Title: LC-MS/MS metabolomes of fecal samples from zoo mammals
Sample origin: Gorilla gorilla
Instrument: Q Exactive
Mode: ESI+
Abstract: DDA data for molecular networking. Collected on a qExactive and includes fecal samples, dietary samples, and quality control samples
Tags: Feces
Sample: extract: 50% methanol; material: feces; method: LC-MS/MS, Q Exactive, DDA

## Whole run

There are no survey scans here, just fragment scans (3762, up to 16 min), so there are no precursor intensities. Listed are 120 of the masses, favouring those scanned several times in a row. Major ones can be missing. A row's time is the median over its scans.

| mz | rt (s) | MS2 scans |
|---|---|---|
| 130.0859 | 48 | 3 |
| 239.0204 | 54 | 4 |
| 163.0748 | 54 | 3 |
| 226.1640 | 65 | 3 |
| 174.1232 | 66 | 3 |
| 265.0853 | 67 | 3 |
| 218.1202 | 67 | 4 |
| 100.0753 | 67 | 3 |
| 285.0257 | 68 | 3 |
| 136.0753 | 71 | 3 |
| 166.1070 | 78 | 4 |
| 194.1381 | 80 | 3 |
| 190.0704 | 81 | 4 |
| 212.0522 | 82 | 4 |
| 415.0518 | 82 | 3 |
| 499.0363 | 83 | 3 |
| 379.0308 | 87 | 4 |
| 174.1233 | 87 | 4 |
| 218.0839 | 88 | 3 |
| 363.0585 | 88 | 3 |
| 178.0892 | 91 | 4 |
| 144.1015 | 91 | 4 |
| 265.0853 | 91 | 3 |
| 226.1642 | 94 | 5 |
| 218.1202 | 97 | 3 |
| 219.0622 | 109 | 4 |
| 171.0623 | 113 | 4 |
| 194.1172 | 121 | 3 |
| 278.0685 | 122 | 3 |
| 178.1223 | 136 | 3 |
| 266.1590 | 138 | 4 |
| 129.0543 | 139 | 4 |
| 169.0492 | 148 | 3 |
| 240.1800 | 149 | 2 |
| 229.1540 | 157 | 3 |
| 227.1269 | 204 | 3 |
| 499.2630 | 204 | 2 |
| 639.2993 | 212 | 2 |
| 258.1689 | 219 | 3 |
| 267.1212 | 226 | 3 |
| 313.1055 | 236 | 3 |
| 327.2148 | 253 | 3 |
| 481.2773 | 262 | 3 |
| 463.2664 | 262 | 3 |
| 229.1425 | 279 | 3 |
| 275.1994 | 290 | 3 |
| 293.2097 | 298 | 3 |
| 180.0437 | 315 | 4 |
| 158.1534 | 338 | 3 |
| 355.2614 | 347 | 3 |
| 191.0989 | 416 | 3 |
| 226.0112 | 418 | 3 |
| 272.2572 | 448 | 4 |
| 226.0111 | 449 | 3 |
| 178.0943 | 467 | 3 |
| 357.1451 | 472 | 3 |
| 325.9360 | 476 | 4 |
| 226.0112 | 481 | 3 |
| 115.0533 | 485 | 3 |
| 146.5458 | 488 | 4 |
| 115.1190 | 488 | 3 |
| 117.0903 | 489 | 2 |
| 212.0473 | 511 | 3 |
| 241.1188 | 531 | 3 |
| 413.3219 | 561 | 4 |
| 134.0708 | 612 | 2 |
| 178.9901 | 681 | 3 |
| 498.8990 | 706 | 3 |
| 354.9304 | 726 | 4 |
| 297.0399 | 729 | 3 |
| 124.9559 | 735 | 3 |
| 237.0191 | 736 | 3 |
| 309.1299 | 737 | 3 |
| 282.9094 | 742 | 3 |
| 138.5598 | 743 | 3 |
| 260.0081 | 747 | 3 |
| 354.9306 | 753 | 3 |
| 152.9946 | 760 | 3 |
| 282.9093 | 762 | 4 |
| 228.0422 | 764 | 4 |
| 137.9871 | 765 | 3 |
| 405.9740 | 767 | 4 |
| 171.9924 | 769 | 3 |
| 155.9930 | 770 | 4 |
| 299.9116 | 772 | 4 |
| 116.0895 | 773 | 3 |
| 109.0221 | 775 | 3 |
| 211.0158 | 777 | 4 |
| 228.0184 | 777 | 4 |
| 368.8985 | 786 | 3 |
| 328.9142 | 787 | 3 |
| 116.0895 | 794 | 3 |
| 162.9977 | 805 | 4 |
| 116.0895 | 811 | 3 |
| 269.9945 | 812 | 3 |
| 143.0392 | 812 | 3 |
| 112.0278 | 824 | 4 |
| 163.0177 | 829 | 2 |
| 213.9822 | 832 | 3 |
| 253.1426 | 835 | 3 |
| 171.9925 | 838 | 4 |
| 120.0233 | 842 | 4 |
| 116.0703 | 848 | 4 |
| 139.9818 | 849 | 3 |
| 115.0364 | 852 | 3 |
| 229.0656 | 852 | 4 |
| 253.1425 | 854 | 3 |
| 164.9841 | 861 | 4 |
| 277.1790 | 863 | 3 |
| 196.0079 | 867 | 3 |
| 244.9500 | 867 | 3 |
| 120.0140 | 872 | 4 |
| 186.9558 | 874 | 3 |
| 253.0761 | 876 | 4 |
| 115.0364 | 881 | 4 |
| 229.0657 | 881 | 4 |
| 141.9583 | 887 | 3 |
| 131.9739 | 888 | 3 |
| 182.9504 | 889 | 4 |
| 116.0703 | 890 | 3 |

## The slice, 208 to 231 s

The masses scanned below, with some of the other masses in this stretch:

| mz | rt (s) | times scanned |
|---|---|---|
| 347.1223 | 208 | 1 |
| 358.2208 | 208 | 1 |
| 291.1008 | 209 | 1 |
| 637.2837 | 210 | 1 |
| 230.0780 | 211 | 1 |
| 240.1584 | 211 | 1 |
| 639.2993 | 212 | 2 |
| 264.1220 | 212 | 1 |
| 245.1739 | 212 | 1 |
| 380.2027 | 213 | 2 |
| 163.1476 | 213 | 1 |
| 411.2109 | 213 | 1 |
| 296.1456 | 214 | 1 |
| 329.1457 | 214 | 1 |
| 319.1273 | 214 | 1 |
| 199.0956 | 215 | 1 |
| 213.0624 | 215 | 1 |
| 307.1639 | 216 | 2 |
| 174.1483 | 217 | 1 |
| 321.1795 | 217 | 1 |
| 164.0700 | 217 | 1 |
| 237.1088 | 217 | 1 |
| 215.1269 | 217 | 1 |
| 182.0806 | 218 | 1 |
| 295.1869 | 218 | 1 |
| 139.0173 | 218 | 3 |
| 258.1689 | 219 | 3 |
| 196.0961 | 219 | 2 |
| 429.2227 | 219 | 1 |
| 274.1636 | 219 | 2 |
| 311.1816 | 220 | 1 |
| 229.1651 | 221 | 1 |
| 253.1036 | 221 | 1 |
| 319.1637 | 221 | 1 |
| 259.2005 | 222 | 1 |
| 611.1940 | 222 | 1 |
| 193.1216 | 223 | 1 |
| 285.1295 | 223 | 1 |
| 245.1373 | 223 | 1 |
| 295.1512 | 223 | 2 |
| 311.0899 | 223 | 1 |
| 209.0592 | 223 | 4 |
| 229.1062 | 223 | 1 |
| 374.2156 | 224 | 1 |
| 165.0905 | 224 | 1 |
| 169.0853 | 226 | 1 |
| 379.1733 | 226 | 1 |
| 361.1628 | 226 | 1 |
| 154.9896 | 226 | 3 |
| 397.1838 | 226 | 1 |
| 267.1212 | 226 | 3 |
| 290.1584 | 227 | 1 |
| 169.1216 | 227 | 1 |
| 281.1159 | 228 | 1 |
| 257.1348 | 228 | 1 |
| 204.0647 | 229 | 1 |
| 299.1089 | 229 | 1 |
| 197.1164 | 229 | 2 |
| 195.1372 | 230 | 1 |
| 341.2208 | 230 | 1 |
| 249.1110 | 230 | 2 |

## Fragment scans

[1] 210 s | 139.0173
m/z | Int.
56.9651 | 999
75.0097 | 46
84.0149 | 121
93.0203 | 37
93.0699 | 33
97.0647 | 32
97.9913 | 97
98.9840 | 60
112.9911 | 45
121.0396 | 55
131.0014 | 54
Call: Likely calcium adduct ion: CaC4H7N2O+.

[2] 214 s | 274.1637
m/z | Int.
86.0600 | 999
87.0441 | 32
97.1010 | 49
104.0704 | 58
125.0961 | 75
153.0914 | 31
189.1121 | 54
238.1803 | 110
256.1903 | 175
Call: Assigned ions: 189.1121 C9H17O4+, 125.0961 C8H13O+, 104.0704 C4H10NO2+, 86.0600 C4H8NO+. Ion C13H24NO5+, likely [M+H]+ of C13H23NO5; structure open. Likely class: Carboxylic acids and derivatives.
Ranked candidates for C13H23NO5 [M+H]+: 9-(3-carboxypropylamino)-9-oxononanoic acid, O=C(O)CCCCCCCC(=O)NCCCC(=O)O (in silico) (16%) | not listed (84%)

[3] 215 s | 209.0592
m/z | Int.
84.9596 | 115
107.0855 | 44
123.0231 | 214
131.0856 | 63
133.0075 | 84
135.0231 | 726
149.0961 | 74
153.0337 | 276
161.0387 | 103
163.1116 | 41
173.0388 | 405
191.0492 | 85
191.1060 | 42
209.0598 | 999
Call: Neutral losses: H2O to 191.0492, 2 H2O to 173.0388. Tentative formulas, best first: C14H9O2+ 0.94. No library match.

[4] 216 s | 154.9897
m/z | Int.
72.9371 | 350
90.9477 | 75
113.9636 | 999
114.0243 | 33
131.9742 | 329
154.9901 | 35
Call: Likely inorganic or metal-containing ion.

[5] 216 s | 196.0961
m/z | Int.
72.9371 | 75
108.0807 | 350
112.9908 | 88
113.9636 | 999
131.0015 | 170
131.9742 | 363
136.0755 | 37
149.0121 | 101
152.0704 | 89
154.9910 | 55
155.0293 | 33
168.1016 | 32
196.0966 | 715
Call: Ion formula probably C10H14NO3+. This ion alone may not settle the call. Much of the strong signal is not assigned to this ion.

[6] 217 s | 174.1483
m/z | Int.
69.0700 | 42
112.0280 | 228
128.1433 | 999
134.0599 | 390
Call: Neutral losses: CH2O2 to 128.1433. Fragment formulas: 128.1433 C8H18N+, 69.0700 C5H9+. Tentatively 2-Aminononanoic acid, CCCCCCCC(N)C(=O)O (C9H19NO2, [M+H]+). Likely class: Carboxylic acids and derivatives.
Ranked candidates for C9H19NO2 [M+H]+: 2-Aminononanoic acid, CCCCCCCC(N)C(=O)O (68%) | 2-Amino-7-methyloctanoic acid, CC(C)CCCCC(N)C(=O)O (4%) | not listed (28%)

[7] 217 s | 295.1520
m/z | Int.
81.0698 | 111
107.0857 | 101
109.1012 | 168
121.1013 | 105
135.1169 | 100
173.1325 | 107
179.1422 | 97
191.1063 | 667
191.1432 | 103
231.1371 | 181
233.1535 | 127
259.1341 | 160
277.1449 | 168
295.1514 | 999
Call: Neutral losses: CH2O2 + H2O to 231.1371. Ion formula probably C16H23O5+.
Ranked candidates for C16H22O5 [M+H]+: C=C1C(=O)OC2OC3(C)CCC4C(C)CCC1(C)C24OO3 (11%) | CC1CCC2C3(CC3)C(=O)OC3OC4(C)CCC1C32OO4 (6%) | CC1CCC2C(C)C(=O)OC3OC4(C)CCC1C32C(=O)O4 (5%) | CC1=C(C(=O)O)OC2OC3(C)CCC4C(C)CCC1C24O3 (4%) | CC=C1C(=O)OC2OC3(C)CCC4C(C)CCC1C24OO3 (3%) | not listed (71%)

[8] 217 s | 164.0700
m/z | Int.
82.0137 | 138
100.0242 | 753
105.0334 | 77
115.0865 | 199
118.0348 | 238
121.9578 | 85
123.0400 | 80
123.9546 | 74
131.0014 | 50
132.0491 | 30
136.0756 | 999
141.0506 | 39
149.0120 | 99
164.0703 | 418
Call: Neutral losses: CO to 136.0756. Ion formula C9H10NO2+; adduct and structure open. This ion alone may not settle the call.

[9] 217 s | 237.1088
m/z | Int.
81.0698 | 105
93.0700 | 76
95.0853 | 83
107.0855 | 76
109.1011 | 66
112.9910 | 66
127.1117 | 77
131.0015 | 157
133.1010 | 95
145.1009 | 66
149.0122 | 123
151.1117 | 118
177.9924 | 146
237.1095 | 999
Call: Ion C11H18NaO4+, likely [M+Na]+ of C11H18O4; structure open. This ion alone may not settle the call.

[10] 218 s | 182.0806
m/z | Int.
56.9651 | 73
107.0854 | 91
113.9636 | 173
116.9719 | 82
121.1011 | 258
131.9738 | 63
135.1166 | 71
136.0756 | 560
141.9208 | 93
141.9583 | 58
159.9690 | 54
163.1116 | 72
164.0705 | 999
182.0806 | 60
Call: Neutral losses: H2O to 164.0705, CH2O2 to 136.0756. Assigned product ions: 164.0705 C9H10NO2+, 136.0756 C8H10NO+, 107.0854 C8H11+. Ion formula probably C9H12NO3+.

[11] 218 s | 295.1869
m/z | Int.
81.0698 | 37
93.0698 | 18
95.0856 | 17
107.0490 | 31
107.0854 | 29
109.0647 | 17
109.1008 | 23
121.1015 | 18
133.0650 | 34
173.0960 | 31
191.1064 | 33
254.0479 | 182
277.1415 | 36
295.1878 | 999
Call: Small ions: 109.1008 C8H13+, 95.0856 C7H11+, 93.0698 C7H9+, 81.0698 C6H9+. No confident formula. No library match.

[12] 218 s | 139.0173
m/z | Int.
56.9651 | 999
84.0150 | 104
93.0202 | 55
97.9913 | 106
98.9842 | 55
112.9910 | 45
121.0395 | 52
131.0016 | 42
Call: Likely calcium adduct ion: CaC4H7N2O+.

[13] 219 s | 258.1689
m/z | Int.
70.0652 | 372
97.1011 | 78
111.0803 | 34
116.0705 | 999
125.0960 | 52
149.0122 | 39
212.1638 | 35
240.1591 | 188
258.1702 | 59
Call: Peaks explained: 116.0705 C5H10NO2+, 70.0652 C4H8N+. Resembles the [M+H]+ spectrum of 3-hydroxynonanoyl proline (CCCCCCC(O)CC(=O)N1CCCC1C(=O)O, m/z 272.1856); the precursor differs by -CH2. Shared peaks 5, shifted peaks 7. Ion C13H24NO4+, neutral C13H23NO4. Suggests one CH2 fewer (demethylated form or lower homolog). The scaffold is a hypothesis.

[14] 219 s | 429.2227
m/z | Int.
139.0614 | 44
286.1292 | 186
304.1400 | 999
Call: Ion formula probably C21H29N6O4+.

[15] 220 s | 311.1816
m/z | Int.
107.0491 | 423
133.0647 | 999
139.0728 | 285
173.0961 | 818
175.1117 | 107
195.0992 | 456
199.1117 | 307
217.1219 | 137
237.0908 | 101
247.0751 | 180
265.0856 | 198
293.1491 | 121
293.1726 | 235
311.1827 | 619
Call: Neutral losses: H2O to 293.1726. Small ions: 107.0491 C7H7O+. Tentative formulas, best first: C15H28NaO5+ 0.46. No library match.

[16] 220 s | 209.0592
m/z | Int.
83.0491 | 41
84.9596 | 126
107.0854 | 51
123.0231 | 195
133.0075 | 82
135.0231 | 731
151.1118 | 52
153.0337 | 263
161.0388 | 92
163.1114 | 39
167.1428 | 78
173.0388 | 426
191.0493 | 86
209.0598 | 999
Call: Neutral losses: H2O to 191.0493, 2 H2O to 173.0388. Small ions: 83.0491 C5H7O+. Tentative formulas, best first: C14H9O2+ 0.90. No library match.

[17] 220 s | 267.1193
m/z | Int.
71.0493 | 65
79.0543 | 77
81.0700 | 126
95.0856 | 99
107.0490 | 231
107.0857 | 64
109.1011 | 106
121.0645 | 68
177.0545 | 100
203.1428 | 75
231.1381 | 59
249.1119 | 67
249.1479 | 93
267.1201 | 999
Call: Ion formula probably C12H20NaO5+. This ion alone may not settle the call.

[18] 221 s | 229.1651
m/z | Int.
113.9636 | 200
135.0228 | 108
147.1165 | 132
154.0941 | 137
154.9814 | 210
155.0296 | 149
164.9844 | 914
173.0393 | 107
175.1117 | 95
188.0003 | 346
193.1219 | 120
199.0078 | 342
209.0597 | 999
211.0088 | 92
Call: Ion formula probably C10H21N4O2+. The call may need more than this one scan. Much of the strong signal is not assigned to this ion.

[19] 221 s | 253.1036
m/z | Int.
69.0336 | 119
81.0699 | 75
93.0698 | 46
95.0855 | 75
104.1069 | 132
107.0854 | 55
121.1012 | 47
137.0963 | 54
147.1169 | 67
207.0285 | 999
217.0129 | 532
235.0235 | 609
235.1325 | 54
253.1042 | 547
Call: Ion formula probably C11H18NaO5+. The call may need more than this one scan. Much of the strong signal is not assigned to this ion.

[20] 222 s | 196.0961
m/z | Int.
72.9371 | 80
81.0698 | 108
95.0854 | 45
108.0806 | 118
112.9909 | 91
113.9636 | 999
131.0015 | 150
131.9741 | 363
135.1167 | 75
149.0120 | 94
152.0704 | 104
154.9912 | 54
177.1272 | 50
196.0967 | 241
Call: Ion formula probably C10H14NO3+. This ion alone may not settle the call. Much of the strong signal is not assigned to this ion.

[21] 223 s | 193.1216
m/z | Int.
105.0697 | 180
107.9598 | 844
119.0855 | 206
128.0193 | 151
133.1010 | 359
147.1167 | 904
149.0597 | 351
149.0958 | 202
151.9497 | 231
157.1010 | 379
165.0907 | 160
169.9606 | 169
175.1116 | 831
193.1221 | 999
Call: Neutral losses: H2O to 175.1116, 2 H2O to 157.1010, CH2O2 to 147.1167, C2H4O2 to 133.1010. Assigned ions: 175.1116 C12H15O+, 157.1010 C12H13+, 149.0597 C9H9O2+, 147.1167 C11H15+, 133.1010 C10H13+, 119.0855 C9H11+. Tentatively Jasmonic acid, CCC=CCC1C(=O)CCC1CC(=O)O (C12H18O3, [M+H-H2O]+).
Ranked candidates: Jasmonic acid, CCC=CCC1C(=O)CCC1CC(=O)O as [M+H-H2O]+ (56%) | 3a,4,5,5a,6,7,8,9b-octahydro-3H-benzo[g][1]benzofuran-2-one, O=C1CC2CCC3CCCC=C3C2O1 as [M+H]+ (4%) | C=C1CC2CCCC3CC(=O)OC23C1 as [M+H]+ (4%) | not listed (36%)

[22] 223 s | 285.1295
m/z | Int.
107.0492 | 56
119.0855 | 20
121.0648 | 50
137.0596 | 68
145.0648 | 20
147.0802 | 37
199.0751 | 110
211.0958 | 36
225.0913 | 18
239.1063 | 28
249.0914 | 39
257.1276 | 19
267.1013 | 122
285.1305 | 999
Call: Likely calcium adduct ion: CaC12H25N2OS+.

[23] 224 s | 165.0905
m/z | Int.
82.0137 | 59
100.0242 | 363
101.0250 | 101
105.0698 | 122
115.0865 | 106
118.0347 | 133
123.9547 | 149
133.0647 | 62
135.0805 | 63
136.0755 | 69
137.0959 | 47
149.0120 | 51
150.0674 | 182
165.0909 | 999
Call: Neutral losses: CO to 137.0959, CH2O to 135.0805, CH4O to 133.0647, C2H4O2 to 105.0698. Ion formula C10H13O2+; adduct and structure open. This scan alone may not settle the call.

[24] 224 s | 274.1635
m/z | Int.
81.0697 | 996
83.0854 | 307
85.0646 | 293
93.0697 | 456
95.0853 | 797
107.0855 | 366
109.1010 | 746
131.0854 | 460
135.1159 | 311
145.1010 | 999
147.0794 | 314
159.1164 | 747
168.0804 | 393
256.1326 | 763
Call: Fragments: 145.1010 C11H13+, 81.0697 C6H9+. Ion formula probably C13H24NO5+.

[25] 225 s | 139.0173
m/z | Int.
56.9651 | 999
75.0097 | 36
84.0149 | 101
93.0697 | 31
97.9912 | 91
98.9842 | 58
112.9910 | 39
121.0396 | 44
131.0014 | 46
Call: Likely calcium adduct ion: CaC4H7N2O+.

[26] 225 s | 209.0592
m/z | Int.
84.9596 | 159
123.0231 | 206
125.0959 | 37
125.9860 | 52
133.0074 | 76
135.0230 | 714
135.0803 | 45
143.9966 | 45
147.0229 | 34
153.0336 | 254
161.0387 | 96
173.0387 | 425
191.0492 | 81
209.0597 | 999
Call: Neutral losses: H2O to 191.0492, 2 H2O to 173.0387. Tentative formulas, best first: C14H9O2+ 0.93. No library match.

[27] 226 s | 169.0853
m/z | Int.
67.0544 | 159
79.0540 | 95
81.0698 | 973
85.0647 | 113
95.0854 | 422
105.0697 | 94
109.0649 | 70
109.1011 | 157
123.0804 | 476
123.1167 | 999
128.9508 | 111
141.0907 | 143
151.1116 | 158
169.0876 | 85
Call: Neutral losses: CO to 141.0907, CH2O2 to 123.0804, C2H2O3 to 95.0854. Assigned ions: 123.0804 C8H11O+, 95.0854 C7H11+, 81.0698 C6H9+. Ion C9H13O3+, likely [M+H]+ of C9H12O3; structure open.

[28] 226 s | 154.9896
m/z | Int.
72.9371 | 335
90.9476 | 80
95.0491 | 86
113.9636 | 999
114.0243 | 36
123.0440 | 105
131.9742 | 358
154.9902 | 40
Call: Likely inorganic or metal-containing ion.

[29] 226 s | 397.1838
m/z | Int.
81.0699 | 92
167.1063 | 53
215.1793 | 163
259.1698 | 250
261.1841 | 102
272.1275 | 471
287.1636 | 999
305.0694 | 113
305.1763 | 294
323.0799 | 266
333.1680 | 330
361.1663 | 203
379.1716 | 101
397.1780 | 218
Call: Neutral losses: CH2O2 + H2O to 333.1680. Peaks explained: 287.1636 C18H23O3+, 261.1841 C17H25O2+, 259.1698 C17H23O2+, 215.1793 C16H23+, 167.1063 C10H15O2+, 81.0699 C6H9+. Ion C20H29O8+, likely [M+H]+ of C20H28O8; structure open.

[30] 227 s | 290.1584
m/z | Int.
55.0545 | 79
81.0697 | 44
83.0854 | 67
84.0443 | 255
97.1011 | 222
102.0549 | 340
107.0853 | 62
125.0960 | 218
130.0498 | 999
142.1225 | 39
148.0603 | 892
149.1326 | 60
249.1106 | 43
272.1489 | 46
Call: Peaks explained: 148.0603 C5H10NO4+, 130.0498 C5H8NO3+, 102.0549 C4H8NO2+, 84.0443 C4H6NO+. Ion C13H24NO6+, likely [M+H]+ of C13H23NO6; structure open.

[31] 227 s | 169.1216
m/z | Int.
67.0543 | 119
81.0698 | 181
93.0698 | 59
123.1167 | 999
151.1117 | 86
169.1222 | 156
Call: Assigned ions: 151.1117 C10H15O+, 123.1167 C9H15+, 81.0698 C6H9+, 67.0543 C5H7+. Ion formula C10H17O2+; adduct and structure open.

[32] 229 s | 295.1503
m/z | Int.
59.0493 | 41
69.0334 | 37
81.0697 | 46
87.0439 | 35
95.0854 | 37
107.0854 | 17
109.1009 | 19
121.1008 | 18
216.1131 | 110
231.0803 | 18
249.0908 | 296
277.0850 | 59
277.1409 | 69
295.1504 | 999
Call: Neutral losses: H2O to 277.1409. Ion formula probably C14H24NaO5+. This scan alone may not settle the call.

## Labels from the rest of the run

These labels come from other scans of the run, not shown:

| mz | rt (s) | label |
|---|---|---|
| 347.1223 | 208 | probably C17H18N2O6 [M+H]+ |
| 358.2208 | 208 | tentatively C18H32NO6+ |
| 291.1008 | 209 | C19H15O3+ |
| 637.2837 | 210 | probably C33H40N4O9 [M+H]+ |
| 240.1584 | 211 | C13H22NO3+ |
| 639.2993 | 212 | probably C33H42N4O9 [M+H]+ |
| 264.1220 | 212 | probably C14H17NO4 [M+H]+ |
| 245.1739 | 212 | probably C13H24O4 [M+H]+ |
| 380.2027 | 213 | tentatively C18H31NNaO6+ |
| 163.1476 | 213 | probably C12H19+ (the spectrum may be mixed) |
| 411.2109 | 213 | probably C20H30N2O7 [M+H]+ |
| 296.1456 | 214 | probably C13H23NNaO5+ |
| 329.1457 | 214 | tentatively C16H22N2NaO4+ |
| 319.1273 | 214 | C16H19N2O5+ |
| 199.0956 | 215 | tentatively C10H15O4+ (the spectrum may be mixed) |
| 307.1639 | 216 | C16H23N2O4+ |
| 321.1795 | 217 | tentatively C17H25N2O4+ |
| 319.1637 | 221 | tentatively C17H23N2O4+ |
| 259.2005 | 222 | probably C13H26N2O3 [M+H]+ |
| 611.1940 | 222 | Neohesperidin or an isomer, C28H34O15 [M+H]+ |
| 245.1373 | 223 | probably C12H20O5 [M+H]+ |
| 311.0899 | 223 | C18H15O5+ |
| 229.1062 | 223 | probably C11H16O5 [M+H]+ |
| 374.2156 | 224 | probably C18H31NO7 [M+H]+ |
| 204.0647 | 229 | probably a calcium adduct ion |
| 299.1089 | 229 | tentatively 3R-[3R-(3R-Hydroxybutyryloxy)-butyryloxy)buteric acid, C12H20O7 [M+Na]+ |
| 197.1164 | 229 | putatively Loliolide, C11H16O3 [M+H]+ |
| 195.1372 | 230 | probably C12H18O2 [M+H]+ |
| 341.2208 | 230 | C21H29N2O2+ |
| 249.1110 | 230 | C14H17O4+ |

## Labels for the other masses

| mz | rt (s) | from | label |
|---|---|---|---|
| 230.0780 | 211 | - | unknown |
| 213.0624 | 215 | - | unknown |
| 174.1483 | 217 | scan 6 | tentatively 2-Aminononanoic acid, C9H19NO2 [M+H]+ |
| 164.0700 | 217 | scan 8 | probably C9H10NO2+ |
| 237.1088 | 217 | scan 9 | probably C11H18O4 [M+Na]+ |
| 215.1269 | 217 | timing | probably [M+H]+ of the molecule that gives 237.1088 (C11H18O4) |
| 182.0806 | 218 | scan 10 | tentatively C9H12NO3+ |
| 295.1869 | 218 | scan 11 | unknown |
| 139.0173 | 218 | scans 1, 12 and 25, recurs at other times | probably a calcium adduct ion (perhaps background, or a peak's tail) |
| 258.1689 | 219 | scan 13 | probably C13H23NO4 [M+H]+ |
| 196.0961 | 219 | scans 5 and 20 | tentatively C10H14NO3+ (the spectrum may be mixed) |
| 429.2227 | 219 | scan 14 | tentatively C21H29N6O4+ |
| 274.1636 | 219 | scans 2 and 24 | probably C13H23NO5 [M+H]+ |
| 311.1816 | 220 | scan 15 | unknown |
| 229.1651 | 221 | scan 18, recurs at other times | tentatively C10H21N4O2+ (the spectrum may be mixed) (perhaps background, or a peak's tail) |
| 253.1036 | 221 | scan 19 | tentatively C11H18NaO5+ (the spectrum may be mixed) |
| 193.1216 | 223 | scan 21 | tentatively Jasmonic acid, C12H18O3 [M+H-H2O]+ |
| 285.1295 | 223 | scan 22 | probably a calcium adduct ion |
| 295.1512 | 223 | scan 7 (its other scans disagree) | tentatively C16H23O5+ |
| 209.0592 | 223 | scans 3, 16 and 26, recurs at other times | unknown (perhaps background, or a peak's tail) |
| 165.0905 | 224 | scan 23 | probably C10H13O2+ |
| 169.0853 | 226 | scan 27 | probably C9H12O3 [M+H]+ |
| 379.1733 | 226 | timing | probably [M+H-H2O]+ of the molecule that gives 397.1838 (C20H28O8) |
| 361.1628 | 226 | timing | probably [M+H-2H2O]+ of the molecule that gives 397.1838 (C20H28O8) |
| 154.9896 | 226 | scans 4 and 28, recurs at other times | probably an inorganic or metal-containing ion (perhaps background, or a peak's tail) |
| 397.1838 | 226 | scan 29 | probably C20H28O8 [M+H]+ |
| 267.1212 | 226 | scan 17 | tentatively C12H20NaO5+ |
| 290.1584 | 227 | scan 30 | probably C13H23NO6 [M+H]+ |
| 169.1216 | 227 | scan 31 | C10H17O2+ |
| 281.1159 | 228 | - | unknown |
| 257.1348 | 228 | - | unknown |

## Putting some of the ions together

- At 217 s, 2 masses probably come from one molecule, C11H18O4: 237.1088 [M+Na]+ and 215.1269 [M+H]+.
- At 226 s, 3 masses probably come from one molecule, C20H28O8: 397.1838 [M+H]+, 379.1733 [M+H-H2O]+ and 361.1628 [M+H-2H2O]+.